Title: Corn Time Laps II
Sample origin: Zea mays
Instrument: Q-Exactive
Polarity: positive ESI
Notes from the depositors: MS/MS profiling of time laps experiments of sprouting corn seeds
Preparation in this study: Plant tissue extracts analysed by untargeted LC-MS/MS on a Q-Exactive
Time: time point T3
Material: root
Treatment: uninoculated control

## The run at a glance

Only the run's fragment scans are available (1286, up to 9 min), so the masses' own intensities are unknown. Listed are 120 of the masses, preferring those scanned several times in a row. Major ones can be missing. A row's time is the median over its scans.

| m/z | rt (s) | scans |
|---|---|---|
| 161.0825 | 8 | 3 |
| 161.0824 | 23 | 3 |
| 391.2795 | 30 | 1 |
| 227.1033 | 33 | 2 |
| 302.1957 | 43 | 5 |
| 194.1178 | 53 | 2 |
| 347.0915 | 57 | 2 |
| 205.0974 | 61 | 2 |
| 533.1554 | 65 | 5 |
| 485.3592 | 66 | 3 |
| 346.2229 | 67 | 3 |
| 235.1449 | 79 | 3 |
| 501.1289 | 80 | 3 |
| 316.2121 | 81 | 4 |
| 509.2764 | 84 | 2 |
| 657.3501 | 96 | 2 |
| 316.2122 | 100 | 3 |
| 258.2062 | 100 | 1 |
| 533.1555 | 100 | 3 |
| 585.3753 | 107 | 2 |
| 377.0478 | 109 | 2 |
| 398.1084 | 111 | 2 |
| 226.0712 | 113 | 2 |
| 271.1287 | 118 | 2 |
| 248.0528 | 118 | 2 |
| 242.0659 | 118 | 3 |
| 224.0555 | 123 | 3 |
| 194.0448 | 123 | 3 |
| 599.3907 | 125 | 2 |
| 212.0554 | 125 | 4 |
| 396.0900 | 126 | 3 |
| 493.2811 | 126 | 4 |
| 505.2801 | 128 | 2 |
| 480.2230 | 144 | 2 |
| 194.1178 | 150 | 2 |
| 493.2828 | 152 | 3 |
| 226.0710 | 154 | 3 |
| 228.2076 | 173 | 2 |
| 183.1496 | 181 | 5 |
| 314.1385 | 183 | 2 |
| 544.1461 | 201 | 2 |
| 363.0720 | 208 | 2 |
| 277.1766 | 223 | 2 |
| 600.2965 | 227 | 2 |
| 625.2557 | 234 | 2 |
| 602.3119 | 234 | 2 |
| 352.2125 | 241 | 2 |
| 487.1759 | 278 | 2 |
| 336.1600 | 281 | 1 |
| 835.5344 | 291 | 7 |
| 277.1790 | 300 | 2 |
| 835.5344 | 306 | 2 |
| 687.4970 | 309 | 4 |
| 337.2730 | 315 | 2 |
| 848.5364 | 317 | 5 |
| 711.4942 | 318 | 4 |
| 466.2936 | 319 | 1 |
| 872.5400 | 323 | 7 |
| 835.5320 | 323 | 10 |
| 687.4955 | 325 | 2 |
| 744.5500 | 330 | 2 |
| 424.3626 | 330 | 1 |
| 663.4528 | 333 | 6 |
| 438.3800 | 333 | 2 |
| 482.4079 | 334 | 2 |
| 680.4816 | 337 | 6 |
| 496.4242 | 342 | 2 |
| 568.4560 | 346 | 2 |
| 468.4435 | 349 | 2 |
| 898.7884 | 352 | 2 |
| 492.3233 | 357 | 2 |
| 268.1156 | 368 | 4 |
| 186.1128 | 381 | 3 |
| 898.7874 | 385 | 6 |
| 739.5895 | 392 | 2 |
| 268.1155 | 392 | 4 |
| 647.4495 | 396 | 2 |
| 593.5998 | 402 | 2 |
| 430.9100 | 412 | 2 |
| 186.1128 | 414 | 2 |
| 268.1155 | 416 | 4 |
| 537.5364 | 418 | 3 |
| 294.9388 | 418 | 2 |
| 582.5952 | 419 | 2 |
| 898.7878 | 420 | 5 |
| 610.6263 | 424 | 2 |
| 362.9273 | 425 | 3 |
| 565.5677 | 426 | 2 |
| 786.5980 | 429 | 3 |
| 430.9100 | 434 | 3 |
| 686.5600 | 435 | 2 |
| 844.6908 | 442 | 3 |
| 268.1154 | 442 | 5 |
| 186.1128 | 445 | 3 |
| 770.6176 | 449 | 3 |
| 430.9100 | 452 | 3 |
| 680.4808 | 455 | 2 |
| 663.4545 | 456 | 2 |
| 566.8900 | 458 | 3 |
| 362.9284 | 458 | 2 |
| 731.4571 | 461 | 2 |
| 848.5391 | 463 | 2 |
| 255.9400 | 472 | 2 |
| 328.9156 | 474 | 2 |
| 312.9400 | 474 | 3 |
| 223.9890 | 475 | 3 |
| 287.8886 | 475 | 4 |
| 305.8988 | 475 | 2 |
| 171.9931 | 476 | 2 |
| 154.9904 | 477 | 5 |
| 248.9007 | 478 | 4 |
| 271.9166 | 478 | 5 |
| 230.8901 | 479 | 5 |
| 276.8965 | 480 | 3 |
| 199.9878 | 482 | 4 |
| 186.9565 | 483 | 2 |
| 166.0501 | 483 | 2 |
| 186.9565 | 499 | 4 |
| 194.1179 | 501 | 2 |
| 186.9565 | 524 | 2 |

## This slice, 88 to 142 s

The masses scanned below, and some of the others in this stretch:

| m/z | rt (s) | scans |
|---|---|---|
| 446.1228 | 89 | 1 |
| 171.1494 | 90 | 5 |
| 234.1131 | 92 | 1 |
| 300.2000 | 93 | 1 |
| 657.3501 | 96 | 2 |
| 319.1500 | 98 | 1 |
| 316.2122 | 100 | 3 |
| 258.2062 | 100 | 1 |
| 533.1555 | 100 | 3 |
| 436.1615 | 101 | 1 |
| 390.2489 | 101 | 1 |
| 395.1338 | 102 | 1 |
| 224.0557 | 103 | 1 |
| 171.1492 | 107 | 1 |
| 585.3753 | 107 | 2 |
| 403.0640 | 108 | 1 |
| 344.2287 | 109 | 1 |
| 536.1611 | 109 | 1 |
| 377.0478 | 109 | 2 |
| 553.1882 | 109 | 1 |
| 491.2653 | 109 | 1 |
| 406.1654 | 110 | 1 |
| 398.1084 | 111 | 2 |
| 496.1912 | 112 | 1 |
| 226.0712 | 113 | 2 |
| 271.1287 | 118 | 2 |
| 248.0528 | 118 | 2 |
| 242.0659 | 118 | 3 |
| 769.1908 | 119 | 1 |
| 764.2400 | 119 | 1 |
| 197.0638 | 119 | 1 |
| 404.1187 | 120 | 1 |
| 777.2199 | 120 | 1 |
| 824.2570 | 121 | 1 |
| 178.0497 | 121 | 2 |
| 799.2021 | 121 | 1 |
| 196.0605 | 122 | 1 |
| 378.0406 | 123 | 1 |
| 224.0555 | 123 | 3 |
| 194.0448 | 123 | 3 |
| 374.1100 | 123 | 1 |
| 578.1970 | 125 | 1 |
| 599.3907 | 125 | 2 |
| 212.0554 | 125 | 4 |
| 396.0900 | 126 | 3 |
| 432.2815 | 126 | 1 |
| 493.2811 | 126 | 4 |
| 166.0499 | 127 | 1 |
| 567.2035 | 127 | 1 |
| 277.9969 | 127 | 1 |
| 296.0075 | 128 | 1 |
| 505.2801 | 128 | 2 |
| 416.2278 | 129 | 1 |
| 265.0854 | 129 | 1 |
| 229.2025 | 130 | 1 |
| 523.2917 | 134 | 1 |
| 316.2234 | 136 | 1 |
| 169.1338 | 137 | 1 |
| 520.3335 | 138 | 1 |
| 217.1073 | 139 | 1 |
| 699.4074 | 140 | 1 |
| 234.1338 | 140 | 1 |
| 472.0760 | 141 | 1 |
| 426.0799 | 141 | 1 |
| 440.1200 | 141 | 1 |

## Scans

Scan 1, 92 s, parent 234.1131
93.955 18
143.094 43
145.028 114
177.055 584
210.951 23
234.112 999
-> The ion is C13H16NO3+.
Peak assignments: 234.112 C13H16NO3+ precursor | 177.055 C10H9O3+ loss of C3H7N | 145.028 C9H5O2+ loss of C4H11NO

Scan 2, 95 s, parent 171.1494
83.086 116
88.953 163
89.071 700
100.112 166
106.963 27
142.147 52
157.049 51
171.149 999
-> Likely formula C9H18N2O ([M+H]+, ion C9H19N2O+).
Peak assignments: 171.149 C9H19N2O+ precursor | 100.112 C6H14N+ loss of C3H5NO | 89.071 C3H9N2O+ loss of C6H10 | 83.086 C6H11+ loss of C3H8N2O
Chance of each structure for C9H18N2O [M+H]+: 2-amino-N-cyclohexylpropanamide, CC(N)C(=O)NC1CCCCC1 0.04 | 2-(methylamino)-N-(1-methylcyclopentyl)acetamide, CNCC(=O)NC1(C)CCCC1 0.04 | 1-Cyclohexyl-3-ethylurea, CCNC(=O)NC1CCCCC1 0.04 | not listed 0.88

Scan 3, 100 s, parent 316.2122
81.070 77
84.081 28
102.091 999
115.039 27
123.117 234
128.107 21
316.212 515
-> Likely formula C16H29NO5 ([M+H]+, ion C16H30NO5+). Likely class: Fatty Acyls.
Peak assignments: 316.212 C16H30NO5+ precursor | 123.117 C9H15+ | 102.091 C5H12NO+ | 81.070 C6H9+
Chance of each structure for C16H29NO5 [M+H]+: COC(=O)CCC(=O)OCCN1C(C)(C)CC(O)CC1(C)C 0.11 | CC1(C)CC(OC(=O)CCCC(=O)O)CC(C)(C)N1CCO (in silico) 0.03 | COC(=O)CCC(=O)OC1CC(C)(C)N(CCO)C(C)(C)C1 (in silico) 0.03 | not listed 0.83

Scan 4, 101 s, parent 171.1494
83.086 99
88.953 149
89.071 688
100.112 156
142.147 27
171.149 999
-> Likely formula C9H18N2O ([M+H]+, ion C9H19N2O+).
Peak assignments: 171.149 C9H19N2O+ precursor | 100.112 C6H14N+ loss of C3H5NO | 89.071 C3H9N2O+ loss of C6H10 | 83.086 C6H11+ loss of C3H8N2O
Chance of each structure for C9H18N2O [M+H]+: 2-amino-N-cyclohexylpropanamide, CC(N)C(=O)NC1CCCCC1 0.04 | 2-(methylamino)-N-(1-methylcyclopentyl)acetamide, CNCC(=O)NC1(C)CCCC1 0.04 | 1-Cyclohexyl-3-ethylurea, CCNC(=O)NC1CCCCC1 0.04 | not listed 0.88

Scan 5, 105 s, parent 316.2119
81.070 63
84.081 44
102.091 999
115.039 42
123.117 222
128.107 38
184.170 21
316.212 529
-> Likely formula C16H29NO5 ([M+H]+, ion C16H30NO5+). Likely class: Fatty Acyls.
Peak assignments: 316.212 C16H30NO5+ precursor | 123.117 C9H15+ | 115.039 C5H7O3+ | 102.091 C5H12NO+ | 84.081 C5H10N+ | 81.070 C6H9+
Chance of each structure for C16H29NO5 [M+H]+: COC(=O)CCC(=O)OCCN1C(C)(C)CC(O)CC1(C)C 0.11 | CC1(C)CC(OC(=O)CCCC(=O)O)CC(C)(C)N1CCO (in silico) 0.03 | COC(=O)CCC(=O)OC1CC(C)(C)N(CCO)C(C)(C)C1 (in silico) 0.03 | not listed 0.83

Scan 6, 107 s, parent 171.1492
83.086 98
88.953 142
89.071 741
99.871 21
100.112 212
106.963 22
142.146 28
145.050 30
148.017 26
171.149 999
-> Likely formula C9H18N2O ([M+H]+, ion C9H19N2O+).
Peak assignments: 171.149 C9H19N2O+ precursor | 100.112 C6H14N+ loss of C3H5NO | 89.071 C3H9N2O+ loss of C6H10 | 83.086 C6H11+ loss of C3H8N2O
Chance of each structure for C9H18N2O [M+H]+: 2-amino-N-cyclohexylpropanamide, CC(N)C(=O)NC1CCCCC1 0.04 | 2-(methylamino)-N-(1-methylcyclopentyl)acetamide, CNCC(=O)NC1(C)CCCC1 0.04 | 1-Cyclohexyl-3-ethylurea, CCNC(=O)NC1CCCCC1 0.04 | not listed 0.88

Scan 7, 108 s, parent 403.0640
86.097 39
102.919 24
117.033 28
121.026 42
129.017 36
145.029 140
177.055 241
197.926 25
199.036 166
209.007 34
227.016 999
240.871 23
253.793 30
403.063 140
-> Likely formula C17H16O10 ([M+Na]+, ion C17H16NaO10+).
Peak assignments: 403.063 C17H16NaO10+ precursor | 227.016 C7H8NaO7+ | 199.036 C10H8NaO3+ | 177.055 C10H9O3+ | 145.029 C9H5O2+ | 121.026 C5H6NaO2+

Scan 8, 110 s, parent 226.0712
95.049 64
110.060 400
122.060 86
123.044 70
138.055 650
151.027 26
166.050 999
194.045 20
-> The ion is C10H12NO5+.
Peak assignments: 166.050 C8H8NO3+ loss of C2H4O2 | 138.055 C7H8NO2+ loss of C3H4O3 | 123.044 C7H7O2+ | 122.060 C7H8NO+ | 110.060 C6H8NO+ | 95.049 C6H7O+

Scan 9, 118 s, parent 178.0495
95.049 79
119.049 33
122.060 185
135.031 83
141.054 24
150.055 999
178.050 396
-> The ion is C9H8NO3+.
Peak assignments: 178.050 C9H8NO3+ precursor | 150.055 C8H8NO2+ loss of CO | 122.060 C7H8NO+ loss of C2O2 | 95.049 C6H7O+ loss of C3HNO2

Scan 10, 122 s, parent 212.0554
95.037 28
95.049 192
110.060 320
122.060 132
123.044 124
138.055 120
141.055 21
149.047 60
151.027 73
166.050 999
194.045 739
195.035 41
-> The ion is C9H10NO5+. Likely class: Benzoxazines.
Peak assignments: 194.045 C9H8NO4+ loss of H2O | 166.050 C8H8NO3+ loss of CH2O2 | 138.055 C7H8NO2+ loss of C2H2O3 | 123.044 C7H7O2+ loss of C2H3NO3 | 122.060 C7H8NO+ loss of C2H2O4 | 110.060 C6H8NO+ | 95.049 C6H7O+

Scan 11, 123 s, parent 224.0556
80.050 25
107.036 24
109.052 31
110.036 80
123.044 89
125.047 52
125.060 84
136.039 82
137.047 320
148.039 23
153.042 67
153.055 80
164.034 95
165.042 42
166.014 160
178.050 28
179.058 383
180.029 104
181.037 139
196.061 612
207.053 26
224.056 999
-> The ion is C10H10NO5+.
Peak assignments: 224.056 C10H10NO5+ precursor | 196.061 C9H10NO4+ loss of CO | 181.037 C8H7NO4+• | 180.029 C8H6NO4+ loss of C2H4O | 179.058 C9H9NO3+• | 178.050 C9H8NO3+ loss of CH2O2 | 166.014 C7H4NO4+ loss of C3H6O | 164.034 C8H6NO3+ loss of C2H4O2 | 153.055 C8H9O3+ loss of C2HNO2 | 153.042 C7H7NO3+• | 137.047 C7H7NO2+• | 136.039 C7H6NO2+ loss of C3H4O3 | 125.060 C7H9O2+ loss of C3HNO3 | 123.044 C7H7O2+ | 110.036 C6H6O2+• | 80.050 C5H6N+

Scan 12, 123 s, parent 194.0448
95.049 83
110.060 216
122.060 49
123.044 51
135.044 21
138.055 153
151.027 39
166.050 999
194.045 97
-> The ion is C9H8NO4+.
Peak assignments: 194.045 C9H8NO4+ precursor | 166.050 C8H8NO3+ loss of CO | 138.055 C7H8NO2+ loss of C2O2 | 123.044 C7H7O2+ loss of C2HNO2 | 122.060 C7H8NO+ loss of C2O3 | 110.060 C6H8NO+ loss of C3O3 | 95.049 C6H7O+ loss of C3HNO3

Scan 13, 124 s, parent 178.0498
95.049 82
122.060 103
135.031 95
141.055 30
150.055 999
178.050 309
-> The ion is C9H8NO3+.
Peak assignments: 178.050 C9H8NO3+ precursor | 150.055 C8H8NO2+ loss of CO | 122.060 C7H8NO+ loss of C2O2 | 95.049 C6H7O+ loss of C3HNO2

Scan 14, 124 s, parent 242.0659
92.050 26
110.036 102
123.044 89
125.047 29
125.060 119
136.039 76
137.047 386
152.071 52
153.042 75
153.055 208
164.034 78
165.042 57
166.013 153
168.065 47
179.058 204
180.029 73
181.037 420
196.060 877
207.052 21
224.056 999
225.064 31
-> The ion is C10H12NO6+.
Peak assignments: 224.056 C10H10NO5+ loss of H2O | 196.060 C9H10NO4+ loss of CH2O2 | 181.037 C8H7NO4+• | 180.029 C8H6NO4+ loss of C2H6O2 | 179.058 C9H9NO3+• | 168.065 C8H10NO3+ loss of C2H2O3 | 166.013 C7H4NO4+ loss of C3H8O2 | 164.034 C8H6NO3+ loss of C2H6O3 | 153.055 C8H9O3+ loss of C2H3NO3 | 152.071 C8H10NO2+ loss of C2H2O4 | 137.047 C7H7NO2+• | 136.039 C7H6NO2+ | 125.060 C7H9O2+ | 123.044 C7H7O2+ | 110.036 C6H6O2+•

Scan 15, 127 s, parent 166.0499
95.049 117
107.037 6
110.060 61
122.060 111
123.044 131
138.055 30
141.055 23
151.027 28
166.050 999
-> Tentative: Coixol (C8H7NO3, [M+H]+), COc1ccc2[nH]c(=O)oc2c1, or a close isomer. Compound class: Organoheterocyclic compounds / Benzoxazoles.
Peak assignments: 166.050 C8H8NO3+ precursor | 151.027 C7H5NO3+• | 138.055 C7H8NO2+ loss of CO | 123.044 C7H7O2+ loss of HNCO | 122.060 C7H8NO+ loss of CO2 | 110.060 C6H8NO+ loss of C2O2 | 95.049 C6H7O+ loss of C2HNO2

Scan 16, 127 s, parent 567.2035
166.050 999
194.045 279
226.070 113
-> Likely formula C22H31NO15 ([M+NH4]+, ion C22H35N2O15+). Likely class: Benzoxazines.
Peak assignments: 226.070 C10H12NO5+ | 194.045 C9H8NO4+ | 166.050 C8H8NO3+
Chance of each structure for C22H31NO15 [M+NH4]+: COc1ccc2c(c1)OC(OC1OC(CO)C(O)C(OC3OC(CO)C(O)C(O)C3O)C1O)C(=O)N2OC (in silico) 0.07 | COc1ccc2c(c1)OC(OC1OC(COC3OC(CO)C(O)C(O)C3O)C(O)C(O)C1O)C(=O)N2OC (in silico) 0.05 | COc1ccc2c(c1)OC(OC1OC(CO)C(OC3OC(CO)C(O)C(O)C3O)C(O)C1O)C(=O)N2OC (in silico) 0.04 | not listed 0.84

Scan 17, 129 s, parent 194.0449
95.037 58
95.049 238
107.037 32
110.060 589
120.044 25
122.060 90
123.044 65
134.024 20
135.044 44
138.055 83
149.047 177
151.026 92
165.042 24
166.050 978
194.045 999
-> The ion is C9H8NO4+.
Peak assignments: 194.045 C9H8NO4+ precursor | 166.050 C8H8NO3+ loss of CO | 149.047 C8H7NO2+• | 138.055 C7H8NO2+ loss of C2O2 | 135.044 C8H7O2+ loss of CHNO2 | 123.044 C7H7O2+ loss of C2HNO2 | 122.060 C7H8NO+ loss of C2O3 | 110.060 C6H8NO+ loss of C3O3 | 95.049 C6H7O+ loss of C3HNO3

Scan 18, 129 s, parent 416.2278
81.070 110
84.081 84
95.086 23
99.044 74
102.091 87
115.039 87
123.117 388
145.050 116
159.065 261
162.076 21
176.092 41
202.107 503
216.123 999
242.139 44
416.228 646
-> Likely formula C20H33NO8 ([M+H]+, ion C20H34NO8+).
Peak assignments: 416.228 C20H34NO8+ precursor | 242.139 C12H20NO4+ | 216.123 C10H18NO4+ | 202.107 C9H16NO4+ | 176.092 C7H14NO4+ | 159.065 C7H11O4+ | 145.050 C6H9O4+ | 123.117 C9H15+ | 115.039 C5H7O3+ | 102.091 C5H12NO+ | 99.044 C5H7O2+ | 84.081 C5H10N+ | 81.070 C6H9+

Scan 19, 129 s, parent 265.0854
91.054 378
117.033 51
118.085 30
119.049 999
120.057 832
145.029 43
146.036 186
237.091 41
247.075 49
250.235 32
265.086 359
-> The ion is C17H13O3+.
Peak assignments: 265.086 C17H13O3+ precursor | 247.075 C17H11O2+ loss of H2O | 237.091 C16H13O2+ loss of CO | 146.036 C9H6O2+• | 145.029 C9H5O2+ | 120.057 C8H8O+• | 119.049 C8H7O+ | 117.033 C8H5O+ | 91.054 C7H7+

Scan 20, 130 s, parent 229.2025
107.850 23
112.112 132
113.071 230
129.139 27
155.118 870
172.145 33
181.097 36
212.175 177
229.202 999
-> The ion is C11H25N4O+.
Peak assignments: 229.202 C11H25N4O+ precursor | 212.175 C11H22N3O+ loss of NH3 | 155.118 C8H15N2O+ loss of C3H10N2 | 113.071 C5H9N2O+ | 112.112 C7H14N+

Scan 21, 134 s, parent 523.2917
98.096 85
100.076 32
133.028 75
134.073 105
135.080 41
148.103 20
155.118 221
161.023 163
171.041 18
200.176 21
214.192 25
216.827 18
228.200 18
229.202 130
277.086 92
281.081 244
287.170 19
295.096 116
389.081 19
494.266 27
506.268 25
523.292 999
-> Likely formula C29H38N4O5 ([M+H]+, ion C29H39N4O5+).
Peak assignments: 523.292 C29H39N4O5+ precursor | 506.268 C29H36N3O5+ loss of NH3 | 494.266 C28H36N3O5+ loss of CH3N | 295.096 C18H15O4+ | 287.170 C12H23N4O4+ | 277.086 C18H13O3+ | 229.202 C11H25N4O+ | 214.192 C11H24N3O+ | 200.176 C10H22N3O+ | 161.023 C9H5O3+ | 155.118 C8H15N2O+ | 135.080 C9H11O+ | 134.073 C9H10O+• | 133.028 C8H5O2+ | 100.076 C5H10NO+ | 98.096 C6H12N+
Chance of each structure for C29H38N4O5 [M+H]+: Ephedradine B, COc1cc(C2Oc3ccc4cc3C2C(=O)N2CCCCNCCCNC4CC(O)=NCCC2)ccc1O 0.11 | COc1cc2cc3c1OC(c1ccc(O)cc1)C3C(=O)N1CCCCNCCCNC2CC(=O)NCCC1 0.06 | COc1ccc(C2Oc3c(O)cc4cc3C2C(=O)N2CCCCNCCCNC4CC(=O)NCCC2)cc1 (in silico) 0.05 | not listed 0.78

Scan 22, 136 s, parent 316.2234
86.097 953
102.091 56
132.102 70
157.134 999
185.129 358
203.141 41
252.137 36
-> Likely formula C15H29N3O4 ([M+H]+, ion C15H30N3O4+).
Peak assignments: 185.129 C9H17N2O2+ | 157.134 C8H17N2O+ | 132.102 C6H14NO2+ | 102.091 C5H12NO+ | 86.097 C5H12N+
Chance of each structure for C15H29N3O4 [M+H]+: Leu-Ala-Leu, CC(C)CC(N)C(=O)NC(C)C(=O)NC(CC(C)C)C(=O)O 0.13 | not listed 0.87

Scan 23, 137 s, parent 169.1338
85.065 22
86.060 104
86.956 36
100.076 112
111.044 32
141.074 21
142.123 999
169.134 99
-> Likely formula C9H16N2O ([M+H]+, ion C9H17N2O+).
Peak assignments: 169.134 C9H17N2O+ precursor | 142.123 C8H16NO+ loss of HCN | 100.076 C5H10NO+ loss of C4H7N | 86.060 C4H8NO+ loss of C5H9N
Chance of each structure for C9H16N2O [M+H]+: 4-butylmorpholine-3-carbonitrile, CCCCN1CCOCC1C#N 0.30 | not listed 0.70

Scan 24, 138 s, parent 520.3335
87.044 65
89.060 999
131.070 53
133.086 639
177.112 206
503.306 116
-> [M+NH4]+ of undecaethylene glycol (C22H46O12); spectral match. C(COCCOCCOCCOCCOCCO)OCCOCCOCCOCCOCCO. (Organooxygen compounds).
Peak assignments: 503.306 C22H47O12+ loss of NH3 | 177.112 C8H17O4+ from *CCOCCOCCOCCO | 133.086 C6H13O3+ from *CCOCCOCCO | 131.070 C6H11O3+ | 89.060 C4H9O2+ from *CCOCCO | 87.044 C4H7O2+

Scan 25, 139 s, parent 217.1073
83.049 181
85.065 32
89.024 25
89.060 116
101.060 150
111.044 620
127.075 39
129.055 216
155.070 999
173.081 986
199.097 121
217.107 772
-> The ion is C10H17O5+.
Peak assignments: 217.107 C10H17O5+ precursor | 199.097 C10H15O4+ loss of H2O | 173.081 C8H13O4+ loss of C2H4O | 155.070 C8H11O3+ loss of C2H6O2 | 129.055 C6H9O3+ loss of C4H8O2 | 111.044 C6H7O2+ | 101.060 C5H9O2+ | 89.060 C4H9O2+ | 83.049 C5H7O+

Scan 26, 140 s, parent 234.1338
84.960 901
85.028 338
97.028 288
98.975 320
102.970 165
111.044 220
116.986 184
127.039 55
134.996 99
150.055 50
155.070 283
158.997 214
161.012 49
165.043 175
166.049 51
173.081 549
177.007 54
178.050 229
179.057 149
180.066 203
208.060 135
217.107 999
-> Likely formula C10H16O5 ([M+NH4]+, ion C10H20NO5+).
Peak assignments: 217.107 C10H17O5+ loss of NH3 | 173.081 C8H13O4+ loss of C2H7NO | 155.070 C8H11O3+ | 150.055 C8H8NO2+ | 127.039 C6H7O3+ | 111.044 C6H7O2+ | 97.028 C5H5O2+ | 85.028 C4H5O2+

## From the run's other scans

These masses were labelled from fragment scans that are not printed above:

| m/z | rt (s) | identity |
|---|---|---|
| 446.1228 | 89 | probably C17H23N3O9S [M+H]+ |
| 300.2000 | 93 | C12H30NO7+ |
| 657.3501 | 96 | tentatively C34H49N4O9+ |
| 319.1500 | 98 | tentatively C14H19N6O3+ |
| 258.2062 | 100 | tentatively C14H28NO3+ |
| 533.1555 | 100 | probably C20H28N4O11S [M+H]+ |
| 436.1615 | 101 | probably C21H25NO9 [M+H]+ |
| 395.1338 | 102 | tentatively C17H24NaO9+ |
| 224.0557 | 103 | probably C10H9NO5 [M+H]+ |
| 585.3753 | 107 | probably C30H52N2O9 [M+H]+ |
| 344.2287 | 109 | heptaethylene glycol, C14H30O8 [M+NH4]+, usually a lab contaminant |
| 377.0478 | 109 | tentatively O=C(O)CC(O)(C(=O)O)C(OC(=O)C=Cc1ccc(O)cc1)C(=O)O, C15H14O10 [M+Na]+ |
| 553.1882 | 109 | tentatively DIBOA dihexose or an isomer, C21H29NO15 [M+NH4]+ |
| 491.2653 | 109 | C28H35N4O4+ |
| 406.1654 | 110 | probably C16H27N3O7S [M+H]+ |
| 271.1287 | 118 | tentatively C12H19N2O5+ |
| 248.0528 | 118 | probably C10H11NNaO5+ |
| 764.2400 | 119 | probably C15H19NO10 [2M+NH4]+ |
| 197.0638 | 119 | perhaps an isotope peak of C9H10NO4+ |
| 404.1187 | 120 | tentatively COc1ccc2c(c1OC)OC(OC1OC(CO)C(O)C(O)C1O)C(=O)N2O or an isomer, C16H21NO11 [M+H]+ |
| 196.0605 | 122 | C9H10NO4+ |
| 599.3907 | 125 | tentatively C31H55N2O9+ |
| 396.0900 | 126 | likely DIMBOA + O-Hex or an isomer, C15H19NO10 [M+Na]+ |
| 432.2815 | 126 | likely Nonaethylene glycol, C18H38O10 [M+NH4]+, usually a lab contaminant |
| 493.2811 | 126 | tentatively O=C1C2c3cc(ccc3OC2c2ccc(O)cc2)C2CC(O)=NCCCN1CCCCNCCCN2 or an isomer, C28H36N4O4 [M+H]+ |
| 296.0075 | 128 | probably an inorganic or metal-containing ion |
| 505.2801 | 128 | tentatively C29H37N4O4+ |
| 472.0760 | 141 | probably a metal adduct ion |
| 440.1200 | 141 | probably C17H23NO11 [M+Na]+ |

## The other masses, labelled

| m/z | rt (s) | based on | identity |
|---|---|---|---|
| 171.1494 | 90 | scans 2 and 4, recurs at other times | probably C9H18N2O [M+H]+ (perhaps background, or a peak's tail) |
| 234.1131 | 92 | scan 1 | C13H16NO3+ |
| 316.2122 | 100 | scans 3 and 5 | probably C16H29NO5 [M+H]+ |
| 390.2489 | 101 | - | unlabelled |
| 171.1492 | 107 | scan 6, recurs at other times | probably C9H18N2O [M+H]+ (perhaps background, or a peak's tail) |
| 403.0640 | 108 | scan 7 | probably C17H16O10 [M+Na]+ |
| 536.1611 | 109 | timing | probably [M+H]+ of the molecule that gives 553.1882 (tentatively DIBOA dihexose or an isomer) |
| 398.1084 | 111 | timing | probably [M+NH4]+ of the molecule that gives 403.0640 (C17H16O10) |
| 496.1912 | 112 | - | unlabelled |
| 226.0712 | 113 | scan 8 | C10H12NO5+ |
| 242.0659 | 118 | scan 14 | C10H12NO6+ |
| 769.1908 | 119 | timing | probably [2M+Na]+ of the molecule that gives 764.2400 (C15H19NO10) |
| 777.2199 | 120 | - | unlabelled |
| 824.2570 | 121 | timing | probably [2M+NH4]+ of the molecule that gives 404.1187 (C16H21NO11) |
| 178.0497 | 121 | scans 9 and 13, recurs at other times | C9H8NO3+ (perhaps background, or a peak's tail) |
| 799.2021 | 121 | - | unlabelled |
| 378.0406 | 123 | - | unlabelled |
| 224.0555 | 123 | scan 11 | C10H10NO5+ |
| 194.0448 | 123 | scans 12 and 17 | C9H8NO4+ |
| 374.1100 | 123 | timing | probably [M+H]+ of the molecule that gives 396.0900 (likely DIMBOA + O-Hex or an isomer) |
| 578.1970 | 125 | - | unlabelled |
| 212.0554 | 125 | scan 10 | C9H10NO5+ |
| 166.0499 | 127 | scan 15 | tentatively Coixol or an isomer, C8H7NO3 [M+H]+ |
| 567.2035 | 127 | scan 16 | probably C22H31NO15 [M+NH4]+ |
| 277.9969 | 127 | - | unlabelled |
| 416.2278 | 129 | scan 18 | probably C20H33NO8 [M+H]+ |
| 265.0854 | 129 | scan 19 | C17H13O3+ |
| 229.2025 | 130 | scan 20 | C11H25N4O+ |
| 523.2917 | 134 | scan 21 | probably C29H38N4O5 [M+H]+ |
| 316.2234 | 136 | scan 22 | probably C15H29N3O4 [M+H]+ |
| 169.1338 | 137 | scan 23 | probably C9H16N2O [M+H]+ |
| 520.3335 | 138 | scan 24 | putatively undecaethylene glycol, C22H46O12 [M+NH4]+, usually a lab contaminant |
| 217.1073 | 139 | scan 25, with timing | probably [M+H]+ of the molecule that gives 234.1338 (C10H16O5) |
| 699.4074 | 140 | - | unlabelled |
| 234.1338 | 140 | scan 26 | probably C10H16O5 [M+NH4]+ |
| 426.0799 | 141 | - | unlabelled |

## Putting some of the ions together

- At 108 s, 2 masses probably come from one molecule, C17H16O10: 403.0640 [M+Na]+ and 398.1084 [M+NH4]+.
- At 109 s, 2 masses probably come from one molecule, tentatively DIBOA dihexose or an isomer (C21H29NO15): 553.1882 [M+NH4]+ and 536.1611 [M+H]+.
- At 119 s, 2 masses probably come from one molecule, C15H19NO10: 764.2400 [2M+NH4]+ and 769.1908 [2M+Na]+.
- At 120 s, 2 masses probably come from one molecule, tentatively COc1ccc2c(c1OC)OC(OC1OC(CO)C(O)C(O)C1O)C(=O)N2O or an isomer (C16H21NO11): 404.1187 [M+H]+ and 824.2570 [2M+NH4]+.
- At 126 s, 2 masses probably come from one molecule, likely DIMBOA + O-Hex or an isomer (C15H19NO10): 396.0900 [M+Na]+ and 374.1100 [M+H]+.
- At 140 s, 2 masses probably come from one molecule, C10H16O5: 234.1338 [M+NH4]+ and 217.1073 [M+H]+.